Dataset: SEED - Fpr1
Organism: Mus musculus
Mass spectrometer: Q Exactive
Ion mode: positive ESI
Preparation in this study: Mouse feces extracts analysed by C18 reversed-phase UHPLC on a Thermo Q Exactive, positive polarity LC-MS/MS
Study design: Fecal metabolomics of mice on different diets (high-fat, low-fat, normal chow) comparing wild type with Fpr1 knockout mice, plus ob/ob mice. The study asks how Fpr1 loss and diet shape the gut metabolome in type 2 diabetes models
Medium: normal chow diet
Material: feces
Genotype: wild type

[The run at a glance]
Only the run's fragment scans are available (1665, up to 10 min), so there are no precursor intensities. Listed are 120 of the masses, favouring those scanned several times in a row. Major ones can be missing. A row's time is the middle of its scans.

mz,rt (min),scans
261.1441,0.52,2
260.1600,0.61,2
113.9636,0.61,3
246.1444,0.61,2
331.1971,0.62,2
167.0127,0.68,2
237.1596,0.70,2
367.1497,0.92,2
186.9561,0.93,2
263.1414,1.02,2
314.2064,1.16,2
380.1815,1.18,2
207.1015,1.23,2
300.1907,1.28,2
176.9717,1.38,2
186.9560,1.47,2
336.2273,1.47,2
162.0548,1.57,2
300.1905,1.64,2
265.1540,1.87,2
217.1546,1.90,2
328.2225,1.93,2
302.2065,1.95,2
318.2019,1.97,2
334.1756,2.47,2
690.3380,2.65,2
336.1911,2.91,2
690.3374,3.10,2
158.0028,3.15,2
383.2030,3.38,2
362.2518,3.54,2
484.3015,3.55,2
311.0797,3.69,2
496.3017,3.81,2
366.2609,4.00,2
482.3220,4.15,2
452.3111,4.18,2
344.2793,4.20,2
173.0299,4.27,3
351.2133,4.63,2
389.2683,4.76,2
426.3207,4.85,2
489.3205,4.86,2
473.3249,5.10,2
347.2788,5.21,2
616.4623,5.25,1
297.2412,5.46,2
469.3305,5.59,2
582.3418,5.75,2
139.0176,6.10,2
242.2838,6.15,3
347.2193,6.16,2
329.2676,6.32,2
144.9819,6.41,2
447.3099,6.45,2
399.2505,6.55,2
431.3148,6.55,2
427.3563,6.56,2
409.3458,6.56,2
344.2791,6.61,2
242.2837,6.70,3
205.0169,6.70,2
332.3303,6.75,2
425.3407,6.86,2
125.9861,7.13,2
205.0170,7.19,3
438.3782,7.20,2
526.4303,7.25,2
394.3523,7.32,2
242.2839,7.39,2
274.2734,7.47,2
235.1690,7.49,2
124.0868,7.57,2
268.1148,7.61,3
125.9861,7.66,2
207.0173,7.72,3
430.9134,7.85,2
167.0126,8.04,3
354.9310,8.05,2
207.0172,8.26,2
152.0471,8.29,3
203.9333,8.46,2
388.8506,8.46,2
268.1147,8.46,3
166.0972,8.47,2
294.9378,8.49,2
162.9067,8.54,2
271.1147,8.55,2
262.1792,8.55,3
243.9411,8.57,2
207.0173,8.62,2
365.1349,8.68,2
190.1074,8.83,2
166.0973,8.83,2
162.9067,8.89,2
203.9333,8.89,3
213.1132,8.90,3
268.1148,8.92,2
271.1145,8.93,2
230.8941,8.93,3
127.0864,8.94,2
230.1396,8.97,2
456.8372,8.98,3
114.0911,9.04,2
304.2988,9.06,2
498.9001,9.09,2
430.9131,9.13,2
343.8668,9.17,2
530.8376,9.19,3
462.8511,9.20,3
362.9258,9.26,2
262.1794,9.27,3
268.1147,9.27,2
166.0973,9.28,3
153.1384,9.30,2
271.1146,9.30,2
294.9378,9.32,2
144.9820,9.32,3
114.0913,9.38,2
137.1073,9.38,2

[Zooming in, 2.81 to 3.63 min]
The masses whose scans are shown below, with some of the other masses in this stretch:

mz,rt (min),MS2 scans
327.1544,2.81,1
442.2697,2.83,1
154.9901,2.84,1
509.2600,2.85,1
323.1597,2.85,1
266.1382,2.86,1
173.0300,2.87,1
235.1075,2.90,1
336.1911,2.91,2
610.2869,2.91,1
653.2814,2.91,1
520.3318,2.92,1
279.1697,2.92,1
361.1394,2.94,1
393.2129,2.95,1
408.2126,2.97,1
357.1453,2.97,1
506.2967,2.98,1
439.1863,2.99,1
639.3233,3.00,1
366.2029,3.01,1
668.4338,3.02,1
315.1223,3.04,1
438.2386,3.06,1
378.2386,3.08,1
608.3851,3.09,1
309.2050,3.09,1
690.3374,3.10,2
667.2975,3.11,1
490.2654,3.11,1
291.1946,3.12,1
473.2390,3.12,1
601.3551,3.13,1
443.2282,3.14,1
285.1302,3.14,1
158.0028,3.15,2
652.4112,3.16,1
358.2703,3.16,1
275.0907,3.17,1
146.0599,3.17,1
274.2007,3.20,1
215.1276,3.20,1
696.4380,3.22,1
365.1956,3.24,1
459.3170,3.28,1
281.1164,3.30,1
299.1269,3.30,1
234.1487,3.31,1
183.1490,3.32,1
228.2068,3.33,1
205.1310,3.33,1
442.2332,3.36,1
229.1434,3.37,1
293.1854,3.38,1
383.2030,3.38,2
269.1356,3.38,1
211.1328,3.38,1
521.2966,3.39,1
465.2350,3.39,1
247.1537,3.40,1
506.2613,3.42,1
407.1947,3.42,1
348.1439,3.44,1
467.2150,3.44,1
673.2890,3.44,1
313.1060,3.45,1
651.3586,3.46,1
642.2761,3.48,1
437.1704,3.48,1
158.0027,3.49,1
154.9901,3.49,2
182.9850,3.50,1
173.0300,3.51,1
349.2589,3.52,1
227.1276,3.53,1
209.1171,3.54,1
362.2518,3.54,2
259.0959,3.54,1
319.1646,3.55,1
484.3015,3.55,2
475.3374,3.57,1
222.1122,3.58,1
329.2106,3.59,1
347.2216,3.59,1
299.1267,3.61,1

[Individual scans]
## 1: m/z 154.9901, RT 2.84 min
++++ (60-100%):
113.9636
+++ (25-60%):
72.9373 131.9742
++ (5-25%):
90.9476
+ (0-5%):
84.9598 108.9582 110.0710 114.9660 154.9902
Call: Likely inorganic or metal-containing ion. (p = 0.80)

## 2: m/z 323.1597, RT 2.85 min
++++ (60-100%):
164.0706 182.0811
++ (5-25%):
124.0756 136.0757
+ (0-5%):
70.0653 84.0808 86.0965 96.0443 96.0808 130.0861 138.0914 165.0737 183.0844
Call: Tentative composition C16H23N2O5+. (p = 0.51).
Peak assignments: 182.0811: C9H12NO3+ loss of C7H11NO2; 164.0706: C9H10NO2+ loss of C7H13NO3; 136.0757: C8H10NO+ loss of C8H13NO4; 124.0756: C7H10NO+ loss of C9H13NO4; 96.0443: C5H6NO+

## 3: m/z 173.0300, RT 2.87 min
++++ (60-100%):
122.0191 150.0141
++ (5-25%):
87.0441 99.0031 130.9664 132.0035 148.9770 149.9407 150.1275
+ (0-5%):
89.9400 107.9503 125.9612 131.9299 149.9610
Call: Likely inorganic or metal-containing ion. This scan alone may not settle the call. (p = 0.78)

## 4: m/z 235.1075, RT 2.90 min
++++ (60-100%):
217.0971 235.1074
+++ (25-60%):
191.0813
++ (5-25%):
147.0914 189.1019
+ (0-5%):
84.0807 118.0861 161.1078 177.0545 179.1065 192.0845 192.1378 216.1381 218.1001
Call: [M+H]+ of C12H14N2O3; best candidate, uncertain: 4-(2-hydroxyethyl)-6,7-dimethyl-1H-quinoxaline-2,3-dione, Cc1cc2[nH]c(=O)c(=O)n(CCO)c2cc1C. (p = 0.56).
Peak assignments: 235.1074: C12H15N2O3+ (precursor); 217.0971: C12H13N2O2+ loss of H2O; 191.0813: C10H11N2O2+ loss of C2H4O; 189.1019: C11H13N2O+ loss of CH2O2; 161.1078: C10H13N2+ loss of C2H2O3; 147.0914: C9H11N2+ loss of C3H4O3
Possible structures for C12H14N2O3 [M+H]+ (probability): 4-(2-hydroxyethyl)-6,7-dimethyl-1H-quinoxaline-2,3-dione, Cc1cc2[nH]c(=O)c(=O)n(CCO)c2cc1C, p=0.56; not listed, p=0.44

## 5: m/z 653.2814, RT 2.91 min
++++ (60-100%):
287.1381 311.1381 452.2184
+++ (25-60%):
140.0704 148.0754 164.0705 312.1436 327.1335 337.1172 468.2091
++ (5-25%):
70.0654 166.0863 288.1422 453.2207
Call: Tentative composition C33H41N4O10+. (p = 0.54).
Peak assignments: 468.2091: C22H32N2O9+•; 452.2184: C25H30N3O5+; 337.1172: C19H17N2O4+; 327.1335: C18H19N2O4+; 311.1381: C18H19N2O3+; 287.1381: C16H19N2O3+; 166.0863: C9H12NO2+; 164.0705: C9H10NO2+; 148.0754: C9H10NO+; 140.0704: C7H10NO2+; 70.0654: C4H8N+

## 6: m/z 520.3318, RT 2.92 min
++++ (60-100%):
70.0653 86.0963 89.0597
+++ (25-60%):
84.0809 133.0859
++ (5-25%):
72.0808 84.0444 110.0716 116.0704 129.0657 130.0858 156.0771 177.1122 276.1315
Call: Tentative composition C22H50NO12+. (p = 0.81). Likely class: Organooxygen compounds.
Peak assignments: 177.1122: C8H17O4+; 133.0859: C6H13O3+; 89.0597: C4H9O2+

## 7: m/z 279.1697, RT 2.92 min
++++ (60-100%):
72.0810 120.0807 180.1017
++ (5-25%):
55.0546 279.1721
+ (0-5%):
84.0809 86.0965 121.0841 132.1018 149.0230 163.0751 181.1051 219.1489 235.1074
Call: [M+H]+ of C15H22N2O3; a weak lead is COC(=O)C(Cc1ccccc1)NC(=O)C(N)C(C)C or something close to it. (p = 0.59). Likely class: Carboxylic acids and derivatives.
Peak assignments: 279.1721: C15H23N2O3+ (precursor); 180.1017: C10H14NO2+ loss of C5H9NO; 163.0751: C10H11O2+ loss of C5H12N2O; 149.0230: C8H5O3+ loss of C7H18N2; 132.1018: C6H14NO2+ loss of C9H9NO; 120.0807: C8H10N+ loss of C7H13NO3; 72.0810: C4H10N+; 55.0546: C4H7+

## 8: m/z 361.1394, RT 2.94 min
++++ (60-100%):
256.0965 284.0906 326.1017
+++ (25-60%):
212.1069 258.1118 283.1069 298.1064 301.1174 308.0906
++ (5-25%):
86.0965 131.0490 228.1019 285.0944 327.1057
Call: Tentative composition C18H21N2O6+. This scan alone may not settle the call. (p = 0.84).
Peak assignments: 326.1017: C18H16NO5+ loss of H2O + NH3; 308.0906: C18H14NO4+ loss of 2 H2O + NH3; 301.1174: C16H17N2O4+ loss of C2H4O2; 298.1064: C17H16NO4+ loss of CH5NO2; 284.0906: C16H14NO4+ loss of C2H7NO2; 283.1069: C16H15N2O3+ loss of C2H6O3; 258.1118: C15H16NO3+ loss of C3H5NO3; 256.0965: C15H14NO3+ loss of C3H7NO3; 228.1019: C14H14NO2+ loss of C4H7NO4; 212.1069: C14H14NO+ loss of C4H7NO5; 131.0490: C9H7O+; 86.0965: C5H12N+

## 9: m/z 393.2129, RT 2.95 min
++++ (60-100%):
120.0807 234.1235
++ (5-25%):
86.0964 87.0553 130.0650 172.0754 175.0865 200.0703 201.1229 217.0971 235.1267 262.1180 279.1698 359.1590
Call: [M+H]+ of C19H28N4O5; a weak lead is Asn-Phe-Leu, CC(C)CC(NC(=O)C(Cc1ccccc1)NC(=O)C(N)CC(N)=O)C(=O)O or something close to it. (p = 0.53). Likely class: Polypeptides.
Peak assignments: 279.1698: C15H23N2O3+ loss of C4H6N2O2; 262.1180: C13H16N3O3+ loss of C6H13NO2; 234.1235: C12H16N3O2+ loss of C7H13NO3; 217.0971: C12H13N2O2+ loss of C7H16N2O3; 201.1229: C9H17N2O3+ loss of C10H12N2O2; 200.0703: C12H10NO2+ loss of C7H19N3O3; 175.0865: C10H11N2O+; 172.0754: C11H10NO+; 130.0650: C9H8N+; 120.0807: C8H10N+; 87.0553: C3H7N2O+; 86.0964: C5H12N+
Possible structures for C19H28N4O5 [M+H]+ (probability): Asn-Phe-Leu, CC(C)CC(NC(=O)C(Cc1ccccc1)NC(=O)C(N)CC(N)=O)C(=O)O, p=0.32; Asn-Phe-Ile, CCC(C)C(NC(=O)C(Cc1ccccc1)NC(=O)C(N)CC(N)=O)C(=O)O, p=0.09; not listed, p=0.59

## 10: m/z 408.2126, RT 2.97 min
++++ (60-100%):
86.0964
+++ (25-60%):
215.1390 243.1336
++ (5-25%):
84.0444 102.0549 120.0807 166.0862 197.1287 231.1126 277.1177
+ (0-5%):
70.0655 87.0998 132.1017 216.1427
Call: [M+H]+ of C20H29N3O6; a weak lead is Ile-Glu-Phe, CCC(C)C(N)C(=O)NC(CCC(=O)O)C(=O)NC(Cc1ccccc1)C(=O)O or something close to it. (p = 0.53).
Peak assignments: 277.1177: C14H17N2O4+ loss of C6H13NO2; 243.1336: C11H19N2O4+ loss of C9H11NO2; 231.1126: C13H15N2O2+ loss of C7H15NO4; 215.1390: C10H19N2O3+ loss of C10H11NO3; 197.1287: C10H17N2O2+; 166.0862: C9H12NO2+; 120.0807: C8H10N+; 102.0549: C4H8NO2+; 86.0964: C5H12N+; 84.0444: C4H6NO+
Possible structures for C20H29N3O6 [M+H]+ (probability): Ile-Glu-Phe, CCC(C)C(N)C(=O)NC(CCC(=O)O)C(=O)NC(Cc1ccccc1)C(=O)O, p=0.34; Leu-Glu-Phe, CC(C)CC(N)C(=O)NC(CCC(=O)O)C(=O)NC(Cc1ccccc1)C(=O)O, p=0.09; Glu-Ile-Phe, CCC(C)C(NC(=O)C(N)CCC(=O)O)C(=O)NC(Cc1ccccc1)C(=O)O, p=0.04; not listed, p=0.53

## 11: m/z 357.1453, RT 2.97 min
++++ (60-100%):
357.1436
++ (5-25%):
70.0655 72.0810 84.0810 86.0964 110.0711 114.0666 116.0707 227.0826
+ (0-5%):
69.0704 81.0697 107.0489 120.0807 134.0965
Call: Tentative composition C20H17N6O+. This scan alone may not settle the call.

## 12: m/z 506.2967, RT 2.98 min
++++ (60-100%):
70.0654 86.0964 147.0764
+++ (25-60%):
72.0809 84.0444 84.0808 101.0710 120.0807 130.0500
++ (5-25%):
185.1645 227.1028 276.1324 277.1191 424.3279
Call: Ion C25H40N5O6+, likely [M+H]+ of C25H39N5O6; structure open. (p = 0.91). Likely class: Polypeptides. This scan alone may not settle the call.
Peak assignments: 277.1191: C14H17N2O4+; 227.1028: C10H15N2O4+; 185.1645: C10H21N2O+; 147.0764: C5H11N2O3+; 130.0500: C5H8NO3+; 120.0807: C8H10N+; 101.0710: C4H9N2O+; 86.0964: C5H12N+; 84.0808: C5H10N+; 84.0444: C4H6NO+; 72.0809: C4H10N+; 70.0654: C4H8N+
Possible structures for C25H39N5O6 [M+H]+ (probability): CCC(C)C(N)C(=O)NC(C(=O)NC(CCC(N)=O)C(=O)NC(Cc1ccccc1)C(=O)O)C(C)C (in silico), p=0.18; not listed, p=0.82

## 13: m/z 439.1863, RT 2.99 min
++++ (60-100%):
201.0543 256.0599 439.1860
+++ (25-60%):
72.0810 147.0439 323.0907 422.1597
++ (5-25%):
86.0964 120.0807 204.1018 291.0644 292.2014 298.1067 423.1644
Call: Ion C24H27N2O6+, likely [M+H]+ of C24H26N2O6; structure open. (p = 0.86).
Peak assignments: 439.1860: C24H27N2O6+ (precursor); 422.1597: C24H24NO6+ loss of NH3; 323.0907: C19H15O5+ loss of C5H12N2O; 298.1067: C17H16NO4+ loss of C7H11NO2; 291.0644: C18H11O4+ loss of C6H16N2O2; 256.0599: C14H10NO4+ loss of C10H17NO2; 204.1018: C12H14NO2+; 201.0543: C12H9O3+; 147.0439: C9H7O2+; 120.0807: C8H10N+; 86.0964: C5H12N+; 72.0810: C4H10N+

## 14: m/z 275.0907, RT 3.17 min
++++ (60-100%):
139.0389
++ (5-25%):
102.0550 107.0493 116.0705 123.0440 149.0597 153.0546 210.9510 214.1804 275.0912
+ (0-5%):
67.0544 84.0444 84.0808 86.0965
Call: Ion C15H15O5+, likely [M+H]+ of C15H14O5; structure open. (p = 0.88).
Peak assignments: 275.0912: C15H15O5+ (precursor); 153.0546: C8H9O3+ loss of C7H6O2; 149.0597: C9H9O2+ loss of C6H6O3; 139.0389: C7H7O3+ loss of C8H8O2; 123.0440: C7H7O2+ loss of C8H8O3; 107.0493: C7H7O+ loss of C8H8O4
Possible structures for C15H14O5 [M+H]+ (probability): Luteoliflavan, Oc1cc(O)c2c(c1)OC(c1ccc(O)c(O)c1)CC2, p=0.13; Afzelechin, Oc1ccc(C2Oc3cc(O)cc(O)c3CC2O)cc1, p=0.03; not listed, p=0.84

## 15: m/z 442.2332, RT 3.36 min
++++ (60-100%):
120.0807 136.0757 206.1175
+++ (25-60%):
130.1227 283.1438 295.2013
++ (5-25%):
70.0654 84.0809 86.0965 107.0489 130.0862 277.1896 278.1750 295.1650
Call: Ion C24H32N3O5+, likely [M+H]+ of C24H31N3O5; structure open. (p = 0.90). Likely class: Carboxylic acids and derivatives.
Peak assignments: 295.2013: C16H27N2O3+ loss of C8H5NO2; 295.1650: C15H23N2O4+ loss of C9H9NO; 283.1438: C17H19N2O2+ loss of C7H13NO3; 278.1750: C16H24NO3+ loss of C8H8N2O2; 277.1896: C16H25N2O2+ loss of C8H7NO3; 206.1175: C12H16NO2+; 136.0757: C8H10NO+; 130.1227: C7H16NO+; 130.0862: C6H12NO2+; 120.0807: C8H10N+; 107.0489: C7H7O+; 86.0965: C5H12N+; 84.0809: C5H10N+; 70.0654: C4H8N+
Possible structures for C24H31N3O5 [M+H]+ (probability): Tyr-Phe-Leu, CC(C)CC(NC(=O)C(Cc1ccccc1)NC(=O)C(N)Cc1ccc(O)cc1)C(=O)O, p=0.09; Phe-Tyr-Leu, CC(C)CC(NC(=O)C(Cc1ccc(O)cc1)NC(=O)C(N)Cc1ccccc1)C(=O)O, p=0.08; Phe-Tyr-Ile, CCC(C)C(NC(=O)C(Cc1ccc(O)cc1)NC(=O)C(N)Cc1ccccc1)C(=O)O, p=0.06; Tyr-Phe-Ile, CCC(C)C(NC(=O)C(Cc1ccccc1)NC(=O)C(N)Cc1ccc(O)cc1)C(=O)O, p=0.04; not listed, p=0.73

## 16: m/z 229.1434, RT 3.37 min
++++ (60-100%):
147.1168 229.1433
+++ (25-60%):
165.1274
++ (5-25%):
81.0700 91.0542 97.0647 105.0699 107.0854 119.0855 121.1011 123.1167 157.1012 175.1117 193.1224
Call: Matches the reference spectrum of FA 12:2;O2: C12H20O4, ion [M+H]+. Compound class: fatty acid.
Peak assignments: 229.1433: C12H21O4+ (precursor); 193.1224: C12H17O2+ loss of 2 H2O; 175.1117: C12H15O+ loss of 3 H2O; 165.1274: C11H17O+ loss of CH2O2 + H2O; 157.1012: C12H13+; 147.1168: C11H15+; 123.1167: C9H15+ loss of C3H6O4; 121.1011: C9H13+ loss of C3H8O4; 119.0855: C9H11+; 107.0854: C8H11+ loss of C4H10O4; 105.0699: C8H9+; 97.0647: C6H9O+ loss of C6H12O3; 91.0542: C7H7+; 81.0700: C6H9+ loss of C6H12O4

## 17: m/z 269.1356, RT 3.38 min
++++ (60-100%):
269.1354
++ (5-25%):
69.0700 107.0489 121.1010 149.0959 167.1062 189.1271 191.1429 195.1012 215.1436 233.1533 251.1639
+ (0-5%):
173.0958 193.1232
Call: Small ions: 69.0700 C5H9+. Formula: undetermined. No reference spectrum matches.

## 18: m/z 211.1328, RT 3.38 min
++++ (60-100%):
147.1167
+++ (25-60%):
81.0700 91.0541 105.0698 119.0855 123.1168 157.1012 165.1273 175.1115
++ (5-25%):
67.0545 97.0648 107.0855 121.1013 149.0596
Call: Comes out with scan 16, and the two masses fit one molecule, C12H20O4, as [M+H]+ there and [M+H-H2O]+ here. Tentatively the lipid FA 12:2;O2 (C12H20O4, [M+H-H2O]+). (p = 0.50).
Peak assignments: 175.1115: C12H15O+ loss of 2 H2O; 165.1273: C11H17O+ loss of CH2O2; 157.1012: C12H13+ loss of 3 H2O; 149.0596: C9H9O2+; 147.1167: C11H15+ loss of CH2O2 + H2O; 123.1168: C9H15+ loss of C3H4O3; 121.1013: C9H13+ loss of C3H6O3; 119.0855: C9H11+ loss of C3H8O3; 107.0855: C8H11+ loss of C4H8O3; 105.0698: C8H9+ loss of C4H10O3; 97.0648: C6H9O+ loss of C6H10O2; 91.0541: C7H7+ loss of C5H12O3; 81.0700: C6H9+ loss of C6H10O3; 67.0545: C5H7+ loss of C7H12O3

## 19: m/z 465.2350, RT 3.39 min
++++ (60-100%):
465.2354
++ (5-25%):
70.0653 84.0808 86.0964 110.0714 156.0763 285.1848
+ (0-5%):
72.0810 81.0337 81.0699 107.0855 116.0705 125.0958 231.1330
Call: Tentative composition C22H33N4O7+. This spectrum alone may not be enough to confirm it. (p = 0.57).
Peak assignments: 465.2354: C22H33N4O7+ (precursor); 285.1848: C19H25O2+ loss of C3H8N4O5; 231.1330: C10H19N2O4+; 156.0763: C6H10N3O2+; 125.0958: C8H13O+; 116.0705: C5H10NO2+; 110.0714: C5H8N3+; 107.0855: C8H11+; 86.0964: C5H12N+; 84.0808: C5H10N+; 81.0699: C6H9+; 81.0337: C5H5O+; 72.0810: C4H10N+; 70.0653: C4H8N+
Possible structures for C22H32N4O7 [M+H]+ (probability): CC(O)C(NC(=O)C(NC(=O)C1CCCN1C(=O)C(N)Cc1ccccc1)C(C)O)C(=O)O (in silico), p=0.11; not listed, p=0.89

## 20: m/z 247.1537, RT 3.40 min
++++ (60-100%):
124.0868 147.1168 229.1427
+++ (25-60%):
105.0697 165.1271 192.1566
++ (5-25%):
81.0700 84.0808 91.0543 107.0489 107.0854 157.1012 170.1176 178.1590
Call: Precursor loses H2O to 229.1427. Small ions: 170.1176 C9H16NO2+, 124.0868 C6H10N3+, 84.0808 C5H10N+, 81.0700 C6H9+. Formula: undetermined. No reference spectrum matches.

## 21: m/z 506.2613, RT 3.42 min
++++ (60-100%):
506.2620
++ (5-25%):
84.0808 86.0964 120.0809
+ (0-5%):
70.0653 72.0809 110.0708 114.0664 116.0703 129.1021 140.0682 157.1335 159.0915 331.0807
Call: [M+Na]+ of C27H37N3O5; best candidate, uncertain: CC(=O)NCCCCN(CCCNC(=O)CCc1ccc(O)cc1)C(=O)CCc1ccc(O)cc1. Another ion of the same compound would help confirm this. (p = 0.52).
Peak assignments: 506.2620: C27H37N3NaO5+ (precursor); 159.0915: C10H11N2+; 157.1335: C8H17N2O+; 140.0682: C5H11NNaO2+; 129.1021: C6H13N2O+; 120.0809: C8H10N+; 116.0703: C5H10NO2+; 114.0664: C4H8N3O+; 110.0708: C5H8N3+; 86.0964: C5H12N+; 84.0808: C5H10N+; 72.0809: C4H10N+; 70.0653: C4H8N+

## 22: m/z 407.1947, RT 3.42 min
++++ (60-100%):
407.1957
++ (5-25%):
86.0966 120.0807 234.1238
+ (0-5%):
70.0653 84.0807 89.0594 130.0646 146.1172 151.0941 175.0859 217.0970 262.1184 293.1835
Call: Ion C22H28N2NaO4+, likely [M+Na]+ of C22H28N2O4; structure open. Another ion of the same compound would help confirm this. (p = 0.82).
Peak assignments: 407.1957: C22H28N2NaO4+ (precursor); 234.1238: C14H18O3+•; 217.0970: C12H13N2O2+ loss of C10H15NaO2; 175.0859: C10H11N2O+; 146.1172: C7H16NO2+; 130.0646: C9H8N+; 120.0807: C8H10N+; 86.0966: C5H12N+; 84.0807: C5H10N+; 70.0653: C4H8N+

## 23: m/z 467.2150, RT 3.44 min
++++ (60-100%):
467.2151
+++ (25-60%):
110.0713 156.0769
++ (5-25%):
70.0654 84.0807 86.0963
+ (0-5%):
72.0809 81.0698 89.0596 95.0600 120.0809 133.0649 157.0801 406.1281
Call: Tentative composition C24H32N2NaO6+. Another ion of the same compound would help confirm this.

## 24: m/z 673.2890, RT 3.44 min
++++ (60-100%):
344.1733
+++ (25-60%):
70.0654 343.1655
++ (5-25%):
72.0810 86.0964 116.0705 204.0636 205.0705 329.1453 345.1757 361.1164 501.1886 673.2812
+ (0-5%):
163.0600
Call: Small ions: 116.0705 C5H10NO2+, 86.0964 C5H12N+, 72.0810 C4H10N+, 70.0654 C4H8N+. Possible markers: 86.0964 (leucine or isoleucine immonium), 70.0654 (proline immonium). Formula: undetermined. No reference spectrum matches.

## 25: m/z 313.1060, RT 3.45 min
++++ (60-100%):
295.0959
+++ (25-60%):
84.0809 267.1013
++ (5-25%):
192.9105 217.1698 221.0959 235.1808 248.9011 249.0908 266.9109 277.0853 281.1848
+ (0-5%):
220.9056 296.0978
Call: Precursor loses H2O to 295.0959, CH2O2 to 267.1013, CH2O2 + H2O to 249.0908. Small ions: 84.0809 C5H10N+. Possible markers: 84.0809 (lysine or pipecolate immonium). Tentative formulas, best first: C10H21N2O7S+ 0.44. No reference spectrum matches.

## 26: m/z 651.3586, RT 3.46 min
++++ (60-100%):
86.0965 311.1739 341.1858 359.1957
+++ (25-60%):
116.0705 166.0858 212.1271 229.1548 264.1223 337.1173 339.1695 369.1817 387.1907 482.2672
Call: Tentative composition C32H51N4O10+. (p = 0.64).
Peak assignments: 482.2672: C29H38O6+•; 387.1907: C21H27N2O5+; 369.1817: C21H25N2O4+; 359.1957: C20H27N2O4+; 341.1858: C20H25N2O3+; 339.1695: C20H23N2O3+; 337.1173: C19H17N2O4+; 311.1739: C19H23N2O2+; 264.1223: C14H18NO4+; 229.1548: C11H21N2O3+; 212.1271: C11H18NO3+; 166.0858: C9H12NO2+; 116.0705: C5H10NO2+; 86.0965: C5H12N+

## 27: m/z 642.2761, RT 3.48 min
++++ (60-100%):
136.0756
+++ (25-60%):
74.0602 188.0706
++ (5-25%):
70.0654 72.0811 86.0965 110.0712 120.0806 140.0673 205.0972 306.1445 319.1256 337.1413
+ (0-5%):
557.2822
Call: Ion C31H40N5O10+, likely [M+H]+ of C31H39N5O10; structure open. (p = 0.82).
Peak assignments: 319.1256: C11H19N4O7+; 306.1445: C15H20N3O4+; 205.0972: C11H13N2O2+; 188.0706: C11H10NO2+; 136.0756: C8H10NO+; 120.0806: C8H10N+; 110.0712: C5H8N3+; 86.0965: C5H12N+; 74.0602: C3H8NO+; 72.0811: C4H10N+; 70.0654: C4H8N+
Possible structures for C31H39N5O10 [M+H]+ (probability): CC(O)C(=O)NC(C(=O)NC(Cc1ccc(O)cc1)C(=O)NC(C(=O)NC(Cc1c[nH]c2ccccc12)C(=O)O)C(C)O)C(C)O (in silico), p=0.10; not listed, p=0.90

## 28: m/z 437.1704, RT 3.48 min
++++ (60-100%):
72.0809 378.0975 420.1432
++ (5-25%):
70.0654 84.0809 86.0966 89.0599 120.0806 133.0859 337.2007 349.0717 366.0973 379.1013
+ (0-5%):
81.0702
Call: Tentative composition C24H25N2O6+. (p = 0.82).
Peak assignments: 420.1432: C24H22NO6+ loss of NH3; 378.0975: C21H16NO6+ loss of C3H9N; 366.0973: C20H16NO6+ loss of C4H9N; 349.0717: C20H13O6+ loss of C4H12N2; 120.0806: C8H10N+; 86.0966: C5H12N+; 84.0809: C5H10N+; 81.0702: C6H9+; 72.0809: C4H10N+; 70.0654: C4H8N+

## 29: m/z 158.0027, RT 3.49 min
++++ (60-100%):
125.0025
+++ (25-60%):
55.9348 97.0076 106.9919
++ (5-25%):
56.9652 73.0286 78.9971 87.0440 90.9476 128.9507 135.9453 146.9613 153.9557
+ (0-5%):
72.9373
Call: Formula: undetermined. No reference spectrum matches.

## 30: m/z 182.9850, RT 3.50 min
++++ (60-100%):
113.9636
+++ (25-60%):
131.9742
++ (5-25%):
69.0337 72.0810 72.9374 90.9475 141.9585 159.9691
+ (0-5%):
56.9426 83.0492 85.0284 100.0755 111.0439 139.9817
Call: Likely inorganic or metal-containing ion. (p = 0.80)

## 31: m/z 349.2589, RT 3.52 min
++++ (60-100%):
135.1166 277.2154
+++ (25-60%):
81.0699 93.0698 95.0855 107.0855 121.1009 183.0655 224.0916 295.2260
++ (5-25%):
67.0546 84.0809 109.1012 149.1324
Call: Small ions: 149.1324 C11H17+, 135.1166 C10H15+, 121.1009 C9H13+, 109.1012 C8H13+, 107.0855 C8H11+, 95.0855 C7H11+, 93.0698 C7H9+, 84.0809 C5H10N+, 81.0699 C6H9+, 67.0546 C5H7+. Possible markers: 84.0809 (lysine or pipecolate immonium). Formula: undetermined. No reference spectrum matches.

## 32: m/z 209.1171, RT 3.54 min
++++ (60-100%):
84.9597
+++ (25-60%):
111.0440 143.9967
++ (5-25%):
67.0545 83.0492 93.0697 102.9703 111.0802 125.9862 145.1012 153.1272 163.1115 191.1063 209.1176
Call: The ion is C12H17O3+. Possibly formed in the source. Some main peaks are unassigned, so the spectrum may be mixed.

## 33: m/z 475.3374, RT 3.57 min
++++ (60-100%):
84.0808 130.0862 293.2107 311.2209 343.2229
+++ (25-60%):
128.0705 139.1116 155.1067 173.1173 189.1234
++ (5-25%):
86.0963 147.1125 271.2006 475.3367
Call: Tentative composition C24H47N2O7+. (p = 0.59).
Peak assignments: 475.3367: C24H47N2O7+ (precursor); 343.2229: C17H31N2O5+ loss of C7H16O2; 311.2209: C18H31O4+ loss of C6H16N2O3; 271.2006: C14H27N2O3+; 189.1234: C8H17N2O3+; 173.1173: C9H17O3+; 155.1067: C9H15O2+; 147.1125: C6H15N2O2+; 139.1116: C9H15O+; 130.0862: C6H12NO2+; 128.0705: C6H10NO2+; 86.0963: C5H12N+; 84.0808: C5H10N+

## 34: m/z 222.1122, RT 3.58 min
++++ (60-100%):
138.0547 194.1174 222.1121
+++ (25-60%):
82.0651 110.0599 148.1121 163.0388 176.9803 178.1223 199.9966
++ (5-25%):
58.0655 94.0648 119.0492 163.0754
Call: Ion C12H16NO3+, likely [M+H]+ of C12H15NO3; structure open. (p = 0.75).
Peak assignments: 222.1121: C12H16NO3+ (precursor); 194.1174: C11H16NO2+ loss of CO; 178.1223: C11H16NO+ loss of CO2; 163.0754: C10H11O2+ loss of C2H5NO; 163.0388: C9H7O3+ loss of C3H9N; 148.1121: C10H14N+ loss of C2H2O3; 138.0547: C7H8NO2+ loss of C5H8O; 119.0492: C8H7O+ loss of C4H9NO2; 110.0599: C6H8NO+ loss of C6H8O2; 94.0648: C6H8N+ loss of C6H8O3; 82.0651: C5H8N+ loss of C7H8O3; 58.0655: C3H8N+ loss of C9H8O3
Possible structures for C12H15NO3 [M+H]+ (probability): CCC(C)C1C(=O)OCc2ccc(C=O)n21, p=0.42; Cc1ccc(C=O)n1C1C(=O)OC(C)C1C (in silico), p=0.03; not listed, p=0.55

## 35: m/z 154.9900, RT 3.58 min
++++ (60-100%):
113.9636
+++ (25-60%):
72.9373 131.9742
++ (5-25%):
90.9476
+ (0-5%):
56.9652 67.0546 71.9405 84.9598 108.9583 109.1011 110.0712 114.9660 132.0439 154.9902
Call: Likely inorganic or metal-containing ion. (p = 0.80)

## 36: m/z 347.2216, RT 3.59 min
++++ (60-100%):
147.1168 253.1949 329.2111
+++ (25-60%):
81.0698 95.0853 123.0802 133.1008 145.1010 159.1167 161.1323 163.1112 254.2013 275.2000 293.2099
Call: Precursor loses H2O to 329.2111. Small ions: 161.1323 C12H17+, 159.1167 C12H15+, 147.1168 C11H15+, 145.1010 C11H13+, 133.1008 C10H13+, 95.0853 C7H11+, 81.0698 C6H9+. Formula: undetermined. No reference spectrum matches.

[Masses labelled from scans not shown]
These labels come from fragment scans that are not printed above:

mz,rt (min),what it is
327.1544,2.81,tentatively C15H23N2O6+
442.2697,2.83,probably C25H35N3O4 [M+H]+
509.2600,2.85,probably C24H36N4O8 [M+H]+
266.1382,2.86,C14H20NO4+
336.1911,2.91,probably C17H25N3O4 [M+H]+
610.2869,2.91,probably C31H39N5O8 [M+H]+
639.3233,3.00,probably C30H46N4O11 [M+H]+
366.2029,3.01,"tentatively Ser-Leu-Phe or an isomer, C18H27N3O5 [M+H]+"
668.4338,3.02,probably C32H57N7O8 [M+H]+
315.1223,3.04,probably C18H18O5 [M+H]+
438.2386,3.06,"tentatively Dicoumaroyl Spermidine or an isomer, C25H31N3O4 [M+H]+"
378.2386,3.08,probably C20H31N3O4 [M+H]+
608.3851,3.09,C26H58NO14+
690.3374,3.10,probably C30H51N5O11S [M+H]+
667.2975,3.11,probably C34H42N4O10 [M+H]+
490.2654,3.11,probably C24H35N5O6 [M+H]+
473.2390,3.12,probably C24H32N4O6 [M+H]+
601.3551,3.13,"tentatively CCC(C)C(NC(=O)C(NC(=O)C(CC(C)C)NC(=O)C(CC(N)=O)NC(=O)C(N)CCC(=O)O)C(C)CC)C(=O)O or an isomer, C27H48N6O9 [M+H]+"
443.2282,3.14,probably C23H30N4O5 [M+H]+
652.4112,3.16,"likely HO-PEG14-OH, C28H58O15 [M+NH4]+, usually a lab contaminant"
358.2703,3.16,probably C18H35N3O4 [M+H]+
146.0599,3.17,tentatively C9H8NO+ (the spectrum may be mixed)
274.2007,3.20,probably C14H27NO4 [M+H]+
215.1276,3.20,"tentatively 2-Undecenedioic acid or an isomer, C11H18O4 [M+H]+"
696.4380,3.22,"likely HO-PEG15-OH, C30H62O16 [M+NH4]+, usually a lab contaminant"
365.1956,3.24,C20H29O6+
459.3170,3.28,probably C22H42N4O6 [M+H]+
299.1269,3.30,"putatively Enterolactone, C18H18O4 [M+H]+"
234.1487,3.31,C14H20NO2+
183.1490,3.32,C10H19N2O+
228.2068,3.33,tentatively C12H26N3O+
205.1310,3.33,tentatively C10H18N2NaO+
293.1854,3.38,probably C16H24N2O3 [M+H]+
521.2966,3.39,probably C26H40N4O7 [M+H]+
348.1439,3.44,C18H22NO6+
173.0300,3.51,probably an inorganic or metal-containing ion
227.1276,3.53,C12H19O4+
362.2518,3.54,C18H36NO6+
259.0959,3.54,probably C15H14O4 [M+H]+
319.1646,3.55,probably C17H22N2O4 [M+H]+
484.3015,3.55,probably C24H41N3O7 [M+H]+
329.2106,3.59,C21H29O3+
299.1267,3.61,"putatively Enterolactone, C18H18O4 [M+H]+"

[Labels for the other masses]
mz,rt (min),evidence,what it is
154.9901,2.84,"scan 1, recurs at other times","probably an inorganic or metal-containing ion (perhaps background, or a peak's tail)"
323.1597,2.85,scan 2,tentatively C16H23N2O5+
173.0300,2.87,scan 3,probably an inorganic or metal-containing ion
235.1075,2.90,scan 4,"tentatively 4-(2-hydroxyethyl)-6,7-dimethyl-1H-quinoxaline-2,3-dione, C12H14N2O3 [M+H]+"
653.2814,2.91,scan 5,tentatively C33H41N4O10+
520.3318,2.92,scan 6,tentatively C22H50NO12+
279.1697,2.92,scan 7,"tentatively COC(=O)C(Cc1ccccc1)NC(=O)C(N)C(C)C or an isomer, C15H22N2O3 [M+H]+"
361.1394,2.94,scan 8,tentatively C18H21N2O6+
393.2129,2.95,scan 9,"tentatively Asn-Phe-Leu or an isomer, C19H28N4O5 [M+H]+"
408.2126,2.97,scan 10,"tentatively Ile-Glu-Phe or an isomer, C20H29N3O6 [M+H]+"
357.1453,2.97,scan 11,tentatively C20H17N6O+
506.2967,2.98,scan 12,probably C25H39N5O6 [M+H]+
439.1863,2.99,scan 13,probably C24H26N2O6 [M+H]+
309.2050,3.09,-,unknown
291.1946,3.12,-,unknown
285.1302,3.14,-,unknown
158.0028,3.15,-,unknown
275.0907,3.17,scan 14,probably C15H14O5 [M+H]+
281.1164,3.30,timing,probably [M+H-H2O]+ of the molecule that gives 299.1269 (putatively Enterolactone)
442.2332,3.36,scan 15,probably C24H31N3O5 [M+H]+
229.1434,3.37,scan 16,"putatively FA 12:2;O2, C12H20O4 [M+H]+"
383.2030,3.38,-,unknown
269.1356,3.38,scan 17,unknown
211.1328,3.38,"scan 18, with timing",probably [M+H-H2O]+ of the molecule that gives 229.1434 (putatively FA 12:2;O2)
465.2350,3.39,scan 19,tentatively C22H33N4O7+
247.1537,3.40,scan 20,unknown
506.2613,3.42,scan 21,"tentatively CC(=O)NCCCCN(CCCNC(=O)CCc1ccc(O)cc1)C(=O)CCc1ccc(O)cc1, C27H37N3O5 [M+Na]+"
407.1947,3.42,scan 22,probably C22H28N2O4 [M+Na]+
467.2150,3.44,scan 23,tentatively C24H32N2NaO6+
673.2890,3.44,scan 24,unknown
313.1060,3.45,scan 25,unknown
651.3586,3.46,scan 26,tentatively C32H51N4O10+
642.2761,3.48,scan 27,probably C31H39N5O10 [M+H]+
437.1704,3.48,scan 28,tentatively C24H25N2O6+
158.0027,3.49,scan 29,unknown
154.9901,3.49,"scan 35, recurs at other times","probably an inorganic or metal-containing ion (perhaps background, or a peak's tail)"
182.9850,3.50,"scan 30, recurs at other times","probably an inorganic or metal-containing ion (perhaps background, or a peak's tail)"
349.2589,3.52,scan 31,unknown
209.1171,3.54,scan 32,probably C12H17O3+ (the spectrum may be mixed)
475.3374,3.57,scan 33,tentatively C24H47N2O7+
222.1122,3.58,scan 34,probably C12H15NO3 [M+H]+
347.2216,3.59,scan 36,unknown

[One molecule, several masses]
- At 3.30 min, 2 masses probably come from one molecule, putatively Enterolactone (C18H18O4): 299.1269 [M+H]+ and 281.1164 [M+H-H2O]+.
- At 3.37 min, 2 masses probably come from one molecule, putatively FA 12:2;O2 (C12H20O4): 229.1434 [M+H]+ and 211.1328 [M+H-H2O]+.